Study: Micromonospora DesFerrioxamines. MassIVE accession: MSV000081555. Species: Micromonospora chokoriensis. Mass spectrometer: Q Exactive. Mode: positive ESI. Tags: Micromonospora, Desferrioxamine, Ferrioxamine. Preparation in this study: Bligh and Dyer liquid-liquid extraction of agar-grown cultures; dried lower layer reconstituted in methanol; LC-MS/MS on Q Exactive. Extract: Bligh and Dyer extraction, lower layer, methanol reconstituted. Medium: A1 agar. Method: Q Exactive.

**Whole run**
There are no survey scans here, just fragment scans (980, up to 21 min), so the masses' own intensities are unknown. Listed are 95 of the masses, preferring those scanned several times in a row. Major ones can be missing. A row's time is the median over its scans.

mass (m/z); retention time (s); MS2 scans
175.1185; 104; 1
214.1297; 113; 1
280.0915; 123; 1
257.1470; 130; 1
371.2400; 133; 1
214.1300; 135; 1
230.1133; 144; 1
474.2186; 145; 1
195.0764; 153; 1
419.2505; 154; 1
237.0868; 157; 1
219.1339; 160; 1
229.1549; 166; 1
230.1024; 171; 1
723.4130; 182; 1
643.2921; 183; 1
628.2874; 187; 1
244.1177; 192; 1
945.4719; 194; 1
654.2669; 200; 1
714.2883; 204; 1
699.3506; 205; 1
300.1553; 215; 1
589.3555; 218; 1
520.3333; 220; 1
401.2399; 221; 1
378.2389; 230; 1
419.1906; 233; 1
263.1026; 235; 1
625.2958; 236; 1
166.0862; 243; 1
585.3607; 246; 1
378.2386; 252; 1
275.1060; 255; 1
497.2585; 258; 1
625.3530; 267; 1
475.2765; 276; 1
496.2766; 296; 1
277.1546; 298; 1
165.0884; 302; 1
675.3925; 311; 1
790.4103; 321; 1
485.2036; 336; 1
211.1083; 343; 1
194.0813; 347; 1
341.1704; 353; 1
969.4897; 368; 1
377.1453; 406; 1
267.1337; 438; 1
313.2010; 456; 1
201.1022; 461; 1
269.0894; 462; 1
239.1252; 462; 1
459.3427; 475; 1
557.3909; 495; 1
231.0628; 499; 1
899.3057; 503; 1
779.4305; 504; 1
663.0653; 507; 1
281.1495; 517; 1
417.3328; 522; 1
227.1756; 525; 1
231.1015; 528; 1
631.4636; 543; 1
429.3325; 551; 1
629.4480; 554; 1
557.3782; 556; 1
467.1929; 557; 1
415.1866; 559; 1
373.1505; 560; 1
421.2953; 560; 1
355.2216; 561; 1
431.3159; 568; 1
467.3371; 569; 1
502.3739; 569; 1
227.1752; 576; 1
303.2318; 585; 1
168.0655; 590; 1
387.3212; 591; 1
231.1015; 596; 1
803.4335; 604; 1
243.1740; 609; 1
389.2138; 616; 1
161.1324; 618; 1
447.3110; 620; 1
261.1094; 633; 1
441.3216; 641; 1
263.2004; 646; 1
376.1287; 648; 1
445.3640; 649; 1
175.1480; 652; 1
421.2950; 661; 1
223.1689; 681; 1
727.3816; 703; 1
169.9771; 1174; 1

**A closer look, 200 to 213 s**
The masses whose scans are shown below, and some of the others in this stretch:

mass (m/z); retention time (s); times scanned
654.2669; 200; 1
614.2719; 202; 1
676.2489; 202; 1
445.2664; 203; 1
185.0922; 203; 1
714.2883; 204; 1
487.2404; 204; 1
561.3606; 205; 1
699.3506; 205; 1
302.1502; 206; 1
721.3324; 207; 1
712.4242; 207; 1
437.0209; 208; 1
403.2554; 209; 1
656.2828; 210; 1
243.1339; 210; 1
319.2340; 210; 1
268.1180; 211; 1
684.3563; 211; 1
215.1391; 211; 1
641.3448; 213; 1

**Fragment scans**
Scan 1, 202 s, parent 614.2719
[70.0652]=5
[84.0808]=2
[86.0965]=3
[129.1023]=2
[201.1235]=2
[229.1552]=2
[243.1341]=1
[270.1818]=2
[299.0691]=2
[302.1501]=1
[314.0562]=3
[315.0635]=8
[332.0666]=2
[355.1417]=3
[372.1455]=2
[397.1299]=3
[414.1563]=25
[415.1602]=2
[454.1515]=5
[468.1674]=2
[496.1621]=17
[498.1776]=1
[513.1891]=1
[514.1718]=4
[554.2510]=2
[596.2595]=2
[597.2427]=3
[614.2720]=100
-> Low-mass fragments fit 129.1023 C6H13N2O+, 86.0965 C5H12N+, 84.0808 C5H10N+, 70.0652 C4H8N+. Commonly read as 70.0652 (proline immonium), though other structures fit. Formula candidates: C32H36N7O6+ 0.34.

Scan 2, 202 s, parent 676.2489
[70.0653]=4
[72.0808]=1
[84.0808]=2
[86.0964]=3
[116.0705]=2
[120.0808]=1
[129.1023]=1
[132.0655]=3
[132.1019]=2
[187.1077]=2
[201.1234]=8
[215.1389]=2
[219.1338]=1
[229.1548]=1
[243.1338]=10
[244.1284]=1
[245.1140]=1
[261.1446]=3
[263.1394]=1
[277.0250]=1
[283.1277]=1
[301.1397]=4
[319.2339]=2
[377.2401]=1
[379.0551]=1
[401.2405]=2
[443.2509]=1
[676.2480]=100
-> Low-mass fragments fit 132.1019 C6H14NO2+, 132.0655 C5H10NO3+, 129.1023 C6H13N2O+, 120.0808 C8H10N+, 116.0705 C5H10NO2+, 86.0964 C5H12N+, 84.0808 C5H10N+, 72.0808 C4H10N+, 70.0653 C4H8N+. Commonly read as 86.0964 (leucine or isoleucine immonium), 84.0808 (lysine or pipecolate immonium), 70.0653 (proline immonium), though other structures fit.

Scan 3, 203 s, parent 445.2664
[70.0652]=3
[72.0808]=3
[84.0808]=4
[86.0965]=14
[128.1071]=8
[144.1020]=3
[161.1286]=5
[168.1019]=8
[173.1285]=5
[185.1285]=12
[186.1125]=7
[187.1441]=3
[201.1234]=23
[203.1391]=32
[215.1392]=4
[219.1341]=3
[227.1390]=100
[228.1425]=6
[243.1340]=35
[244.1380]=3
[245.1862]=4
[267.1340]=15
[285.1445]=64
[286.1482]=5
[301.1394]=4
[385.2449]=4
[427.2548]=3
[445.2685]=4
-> Low-mass fragments fit 173.1285 C8H17N2O2+, 168.1019 C9H14NO2+, 128.1071 C7H14NO+, 86.0965 C5H12N+. Formula candidates: C20H37N4O7+ 0.25.

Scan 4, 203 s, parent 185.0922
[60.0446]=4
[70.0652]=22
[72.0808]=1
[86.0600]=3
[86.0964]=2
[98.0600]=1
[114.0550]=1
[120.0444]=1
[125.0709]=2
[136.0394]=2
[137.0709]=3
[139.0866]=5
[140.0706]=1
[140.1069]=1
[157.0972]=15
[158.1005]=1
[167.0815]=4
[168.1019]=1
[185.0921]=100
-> Ion formula C8H13N2O3+; adduct and structure open. Estimated probability 1.00. Class: Carboxylic acids and derivatives.
Peak formulas, by exact mass: m/z 185.0921 C8H13N2O3+ (precursor); m/z 167.0815 C8H11N2O2+ (loss of H2O); m/z 157.0972 C7H13N2O2+ (loss of CO); m/z 140.0706 C7H10NO2+ (loss of CH3NO); m/z 139.0866 C7H11N2O+ (loss of CH2O2); m/z 137.0709 C7H9N2O+ (loss of CH4O2); m/z 136.0394 C7H6NO2+; m/z 125.0709 C6H9N2O+ (loss of C2H4O2); m/z 114.0550 C5H8NO2+ (loss of C3H5NO); m/z 98.0600 C5H8NO+ (loss of C3H5NO2); m/z 86.0964 C5H12N+ (loss of C3HNO3); m/z 86.0600 C4H8NO+ (loss of C4H5NO2); m/z 72.0808 C4H10N+; m/z 70.0652 C4H8N+; m/z 60.0446 C2H6NO+
Candidates for C8H12N2O3 [M+H]+, with the chance of each: O=C1NC(CO)C(=O)N2CCCC12: 47%; something else: 53%

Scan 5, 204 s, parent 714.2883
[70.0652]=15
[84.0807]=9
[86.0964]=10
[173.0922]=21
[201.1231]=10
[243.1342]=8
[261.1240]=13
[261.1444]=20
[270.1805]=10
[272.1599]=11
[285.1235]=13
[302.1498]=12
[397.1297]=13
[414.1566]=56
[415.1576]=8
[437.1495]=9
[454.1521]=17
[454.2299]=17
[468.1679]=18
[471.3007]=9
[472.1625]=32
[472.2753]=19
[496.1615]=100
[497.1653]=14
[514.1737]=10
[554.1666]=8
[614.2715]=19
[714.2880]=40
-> Low-mass fragments fit 173.0922 C7H13N2O3+, 86.0964 C5H12N+, 84.0807 C5H10N+, 70.0652 C4H8N+. Commonly read as 70.0652 (proline immonium), though other structures fit.

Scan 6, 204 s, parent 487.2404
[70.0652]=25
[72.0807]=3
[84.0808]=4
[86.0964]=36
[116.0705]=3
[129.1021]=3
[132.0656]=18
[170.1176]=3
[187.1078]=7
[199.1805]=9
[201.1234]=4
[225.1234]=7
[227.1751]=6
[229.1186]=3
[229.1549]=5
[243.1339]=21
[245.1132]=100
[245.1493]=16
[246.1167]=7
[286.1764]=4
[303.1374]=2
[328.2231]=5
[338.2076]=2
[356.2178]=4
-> Ion C21H35N4O9+, likely [M+H]+ of C21H34N4O9; structure open. Estimated probability 0.72.
Peak formulas, by exact mass: m/z 328.2231 C16H30N3O4+; m/z 245.1493 C11H21N2O4+; m/z 245.1132 C10H17N2O5+; m/z 243.1339 C11H19N2O4+; m/z 229.1549 C11H21N2O3+; m/z 227.1751 C12H23N2O2+; m/z 225.1234 C11H17N2O3+; m/z 199.1805 C11H23N2O+; m/z 187.1078 C8H15N2O3+; m/z 132.0656 C5H10NO3+; m/z 86.0964 C5H12N+; m/z 70.0652 C4H8N+

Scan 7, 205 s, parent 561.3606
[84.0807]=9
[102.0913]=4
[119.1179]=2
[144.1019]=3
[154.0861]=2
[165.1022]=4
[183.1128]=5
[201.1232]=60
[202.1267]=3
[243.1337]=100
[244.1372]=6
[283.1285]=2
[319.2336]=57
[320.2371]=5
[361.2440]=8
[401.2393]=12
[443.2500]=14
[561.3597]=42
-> [M+H]+ of deferoxamine (C25H48N6O8); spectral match. CC(=O)N(O)CCCCCNC(=O)CCC(=O)N(O)CCCCCNC(=O)CCC(=O)N(O)CCCCCN. (Carboxylic acids and derivatives).
Peak formulas, by exact mass: m/z 561.3597 C25H49N6O8+ (precursor); m/z 443.2500 C20H35N4O7+; m/z 401.2393 C18H33N4O6+; m/z 361.2440 C16H33N4O5+; m/z 319.2336 C14H31N4O4+; m/z 283.1285 C13H19N2O5+; m/z 243.1337 C11H19N2O4+; m/z 201.1232 C9H17N2O3+; m/z 183.1128 C9H15N2O2+; m/z 165.1022 C9H13N2O+; m/z 154.0861 C8H12NO2+; m/z 144.1019 C7H14NO2+; m/z 119.1179 C5H15N2O+; m/z 102.0913 C5H12NO+; m/z 84.0807 C5H10N+

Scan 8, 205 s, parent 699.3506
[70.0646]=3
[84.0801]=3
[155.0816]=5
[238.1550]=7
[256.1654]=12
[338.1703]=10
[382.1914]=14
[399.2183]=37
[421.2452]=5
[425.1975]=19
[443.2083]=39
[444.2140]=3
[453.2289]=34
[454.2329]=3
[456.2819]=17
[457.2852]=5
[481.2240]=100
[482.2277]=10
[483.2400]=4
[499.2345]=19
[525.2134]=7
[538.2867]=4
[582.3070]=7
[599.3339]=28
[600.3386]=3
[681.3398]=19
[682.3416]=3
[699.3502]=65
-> Precursor loses H2O to 681.3398.

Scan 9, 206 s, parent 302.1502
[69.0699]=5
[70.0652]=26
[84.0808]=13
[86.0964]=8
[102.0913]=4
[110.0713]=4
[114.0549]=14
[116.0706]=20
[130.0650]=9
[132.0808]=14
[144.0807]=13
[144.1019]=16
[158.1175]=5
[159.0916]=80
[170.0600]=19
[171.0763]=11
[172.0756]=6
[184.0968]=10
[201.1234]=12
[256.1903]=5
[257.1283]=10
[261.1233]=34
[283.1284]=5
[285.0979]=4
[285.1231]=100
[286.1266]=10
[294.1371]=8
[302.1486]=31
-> Ion formula C16H20N3O3+; adduct and structure open. Estimated probability 1.00. Class: Carboxylic acids and derivatives.
Peak formulas, by exact mass: m/z 302.1486 C16H20N3O3+ (precursor); m/z 285.1231 C16H17N2O3+ (loss of NH3); m/z 261.1233 C14H17N2O3+ (loss of C2H3N); m/z 257.1283 C15H17N2O2+ (loss of CH3NO); m/z 184.0968 C9H14NO3+; m/z 172.0756 C11H10NO+; m/z 171.0763 C7H11N2O3+; m/z 170.0600 C11H8NO+; m/z 159.0916 C10H11N2+; m/z 158.1175 C8H16NO2+; m/z 144.1019 C7H14NO2+; m/z 144.0807 C10H10N+; m/z 132.0808 C9H10N+; m/z 130.0650 C9H8N+; m/z 116.0706 C5H10NO2+; m/z 114.0549 C5H8NO2+; m/z 110.0713 C5H8N3+; m/z 102.0913 C5H12NO+; m/z 86.0964 C5H12N+; m/z 84.0808 C5H10N+; m/z 70.0652 C4H8N+; m/z 69.0699 C5H9+

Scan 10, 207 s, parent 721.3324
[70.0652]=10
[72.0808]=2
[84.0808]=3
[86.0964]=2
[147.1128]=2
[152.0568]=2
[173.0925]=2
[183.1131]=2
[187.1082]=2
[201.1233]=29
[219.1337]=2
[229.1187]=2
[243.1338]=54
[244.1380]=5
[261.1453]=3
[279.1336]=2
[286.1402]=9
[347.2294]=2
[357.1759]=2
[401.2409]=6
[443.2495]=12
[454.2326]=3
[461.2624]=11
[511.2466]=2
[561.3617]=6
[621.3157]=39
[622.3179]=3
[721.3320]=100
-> Low-mass fragments fit 84.0808 C5H10N+, 70.0652 C4H8N+. Commonly read as 70.0652 (proline immonium), though other structures fit.

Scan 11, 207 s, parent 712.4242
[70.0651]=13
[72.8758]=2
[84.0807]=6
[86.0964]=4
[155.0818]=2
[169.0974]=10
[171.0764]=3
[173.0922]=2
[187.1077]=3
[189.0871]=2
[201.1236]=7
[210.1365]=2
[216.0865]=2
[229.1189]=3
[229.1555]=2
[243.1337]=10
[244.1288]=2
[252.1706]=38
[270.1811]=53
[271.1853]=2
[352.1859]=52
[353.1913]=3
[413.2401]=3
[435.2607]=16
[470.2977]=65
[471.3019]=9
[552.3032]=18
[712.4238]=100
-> Low-mass fragments fit 169.0974 C8H13N2O2+, 86.0964 C5H12N+, 84.0807 C5H10N+, 70.0651 C4H8N+. Commonly read as 70.0651 (proline immonium), though other structures fit.

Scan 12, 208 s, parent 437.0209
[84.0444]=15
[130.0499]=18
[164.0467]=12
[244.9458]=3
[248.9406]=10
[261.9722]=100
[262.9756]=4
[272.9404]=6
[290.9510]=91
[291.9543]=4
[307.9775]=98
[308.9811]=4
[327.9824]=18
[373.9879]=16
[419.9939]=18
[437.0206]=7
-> Reads as inorganic or metal-containing ion. Estimated probability 0.80.

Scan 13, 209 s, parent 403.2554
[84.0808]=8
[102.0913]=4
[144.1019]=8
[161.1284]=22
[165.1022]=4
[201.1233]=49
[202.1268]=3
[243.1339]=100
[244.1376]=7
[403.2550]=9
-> Formula candidates: C18H35N4O6+ 0.60. The first would be C18H34N4O6 as [M+H]+. If C18H35N4O6+: peaks explained: 243.1339 C11H19N2O4+, 201.1233 C9H17N2O3+, 161.1284 C7H17N2O2+, 144.1019 C7H14NO2+, 102.0913 C5H12NO+, 84.0808 C5H10N+.

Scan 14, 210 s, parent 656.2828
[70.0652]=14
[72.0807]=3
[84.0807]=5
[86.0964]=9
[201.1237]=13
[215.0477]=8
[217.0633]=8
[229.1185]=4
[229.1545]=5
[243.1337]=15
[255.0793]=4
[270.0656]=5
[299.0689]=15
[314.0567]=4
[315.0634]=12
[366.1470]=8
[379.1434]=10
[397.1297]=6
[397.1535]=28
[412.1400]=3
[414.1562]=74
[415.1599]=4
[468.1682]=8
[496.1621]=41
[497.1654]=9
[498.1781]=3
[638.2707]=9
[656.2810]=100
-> Low-mass fragments fit 86.0964 C5H12N+, 84.0807 C5H10N+, 70.0652 C4H8N+. Commonly read as 70.0652 (proline immonium), though other structures fit.

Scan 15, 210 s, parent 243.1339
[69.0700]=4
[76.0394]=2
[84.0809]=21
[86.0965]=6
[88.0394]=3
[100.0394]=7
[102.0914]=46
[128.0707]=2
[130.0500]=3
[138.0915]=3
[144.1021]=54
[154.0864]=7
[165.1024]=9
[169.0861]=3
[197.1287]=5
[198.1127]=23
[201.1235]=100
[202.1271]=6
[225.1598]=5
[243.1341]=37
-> Ion formula C11H19N2O4+; adduct and structure open. Estimated probability 1.00.
Peak formulas, by exact mass: m/z 243.1341 C11H19N2O4+ (precursor); m/z 201.1235 C9H17N2O3+ (loss of C2H2O); m/z 198.1127 C10H16NO3+ (loss of CH3NO); m/z 197.1287 C10H17N2O2+ (loss of CH2O2); m/z 165.1024 C9H13N2O+ (loss of C2H6O3); m/z 154.0864 C8H12NO2+ (loss of C3H7NO2); m/z 144.1021 C7H14NO2+ (loss of C4H5NO2); m/z 102.0914 C5H12NO+; m/z 100.0394 C4H6NO2+; m/z 86.0965 C5H12N+; m/z 84.0809 C5H10N+

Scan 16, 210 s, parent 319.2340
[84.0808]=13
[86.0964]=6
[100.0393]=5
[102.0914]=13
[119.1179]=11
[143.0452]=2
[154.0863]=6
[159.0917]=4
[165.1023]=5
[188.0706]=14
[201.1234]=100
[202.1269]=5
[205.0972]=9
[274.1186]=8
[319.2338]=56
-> Ion formula C14H31N4O4+; adduct and structure open. May be an in-source fragment. Estimated probability 0.93.
Peak formulas, by exact mass: m/z 319.2338 C14H31N4O4+ (precursor); m/z 201.1234 C9H17N2O3+; m/z 165.1023 C9H13N2O+; m/z 154.0863 C8H12NO2+; m/z 119.1179 C5H15N2O+; m/z 102.0914 C5H12NO+; m/z 100.0393 C4H6NO2+; m/z 86.0964 C5H12N+; m/z 84.0808 C5H10N+

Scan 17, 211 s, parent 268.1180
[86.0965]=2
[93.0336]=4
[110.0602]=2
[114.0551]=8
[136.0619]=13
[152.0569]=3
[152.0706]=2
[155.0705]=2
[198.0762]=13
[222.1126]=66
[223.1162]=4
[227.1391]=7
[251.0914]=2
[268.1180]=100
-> Best ion formula, uncertain: C13H18NO5+. Estimated probability 0.81.
Peak formulas, by exact mass: m/z 268.1180 C13H18NO5+ (precursor); m/z 222.1126 C12H16NO3+ (loss of CH2O2); m/z 198.0762 C9H12NO4+ (loss of C4H6O); m/z 114.0551 C5H8NO2+; m/z 93.0336 C6H5O+
Candidates for C13H17NO5 [M+H]+, with the chance of each: COc1cc2c(c(O)c1OC)C(C)(C(=O)O)NCC2: 11%; something else: 89%

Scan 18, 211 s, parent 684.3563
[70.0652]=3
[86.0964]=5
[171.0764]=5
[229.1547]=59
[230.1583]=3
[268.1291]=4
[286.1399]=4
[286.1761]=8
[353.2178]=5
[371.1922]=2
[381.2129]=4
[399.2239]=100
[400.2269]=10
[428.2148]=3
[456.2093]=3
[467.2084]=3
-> Ion C30H50N7O11+, likely [M+H]+ of C30H49N7O11; structure open. Estimated probability 0.89.
Peak formulas, by exact mass: m/z 399.2239 C18H31N4O6+; m/z 286.1761 C13H24N3O4+; m/z 229.1547 C11H21N2O3+; m/z 171.0764 C7H11N2O3+; m/z 86.0964 C5H12N+

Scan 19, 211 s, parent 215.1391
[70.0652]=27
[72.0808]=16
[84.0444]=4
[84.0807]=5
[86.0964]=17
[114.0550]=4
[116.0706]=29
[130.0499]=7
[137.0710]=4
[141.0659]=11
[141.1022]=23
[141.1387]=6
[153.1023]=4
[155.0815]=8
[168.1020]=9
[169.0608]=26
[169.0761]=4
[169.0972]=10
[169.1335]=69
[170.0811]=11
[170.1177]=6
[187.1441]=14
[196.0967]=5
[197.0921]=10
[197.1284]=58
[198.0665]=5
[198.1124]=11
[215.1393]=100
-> Ion C10H19N2O3+, likely [M+H]+ of C10H18N2O3; structure open. Estimated probability 0.95.
Peak formulas, by exact mass: m/z 215.1393 C10H19N2O3+ (precursor); m/z 198.1124 C10H16NO3+ (loss of NH3); m/z 197.1284 C10H17N2O2+ (loss of H2O); m/z 187.1441 C9H19N2O2+ (loss of CO); m/z 170.1177 C9H16NO2+ (loss of CH3NO); m/z 170.0811 C8H12NO3+ (loss of C2H7N); m/z 169.1335 C9H17N2O+ (loss of CH2O2); m/z 169.0972 C8H13N2O2+ (loss of C2H6O); m/z 168.1020 C9H14NO2+ (loss of CH5NO); m/z 155.0815 C7H11N2O2+ (loss of C3H8O); m/z 153.1023 C8H13N2O+ (loss of C2H6O2); m/z 141.1387 C8H17N2+ (loss of C2H2O3); m/z 141.1022 C7H13N2O+ (loss of C3H6O2); m/z 141.0659 C6H9N2O2+ (loss of C4H10O); m/z 137.0710 C7H9N2O+; m/z 130.0499 C5H8NO3+ (loss of C5H11N); m/z 116.0706 C5H10NO2+ (loss of C5H9NO); m/z 114.0550 C5H8NO2+; m/z 86.0964 C5H12N+; m/z 84.0807 C5H10N+; m/z 84.0444 C4H6NO+; m/z 72.0808 C4H10N+; m/z 70.0652 C4H8N+

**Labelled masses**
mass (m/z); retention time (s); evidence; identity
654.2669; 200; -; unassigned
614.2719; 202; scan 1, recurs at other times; unassigned (perhaps background, or a peak's tail)
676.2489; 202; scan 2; unassigned
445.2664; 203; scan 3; unassigned
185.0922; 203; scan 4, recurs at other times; C8H13N2O3+ (perhaps background, or a peak's tail)
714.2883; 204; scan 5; unassigned
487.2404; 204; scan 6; probably C21H34N4O9 [M+H]+
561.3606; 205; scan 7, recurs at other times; putatively deferoxamine, C25H48N6O8 [M+H]+ (perhaps background, or a peak's tail)
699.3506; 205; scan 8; unassigned
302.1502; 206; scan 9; C16H20N3O3+
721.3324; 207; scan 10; unassigned
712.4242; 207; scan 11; unassigned
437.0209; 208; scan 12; probably an inorganic or metal-containing ion
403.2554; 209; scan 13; unassigned
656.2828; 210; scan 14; unassigned
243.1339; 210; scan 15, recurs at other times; C11H19N2O4+ (perhaps background, or a peak's tail)
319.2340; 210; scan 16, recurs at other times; C14H31N4O4+ (perhaps background, or a peak's tail)
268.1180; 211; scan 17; tentatively C13H18NO5+
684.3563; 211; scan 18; probably C30H49N7O11 [M+H]+
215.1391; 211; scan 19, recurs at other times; probably C10H18N2O3 [M+H]+ (perhaps background, or a peak's tail)
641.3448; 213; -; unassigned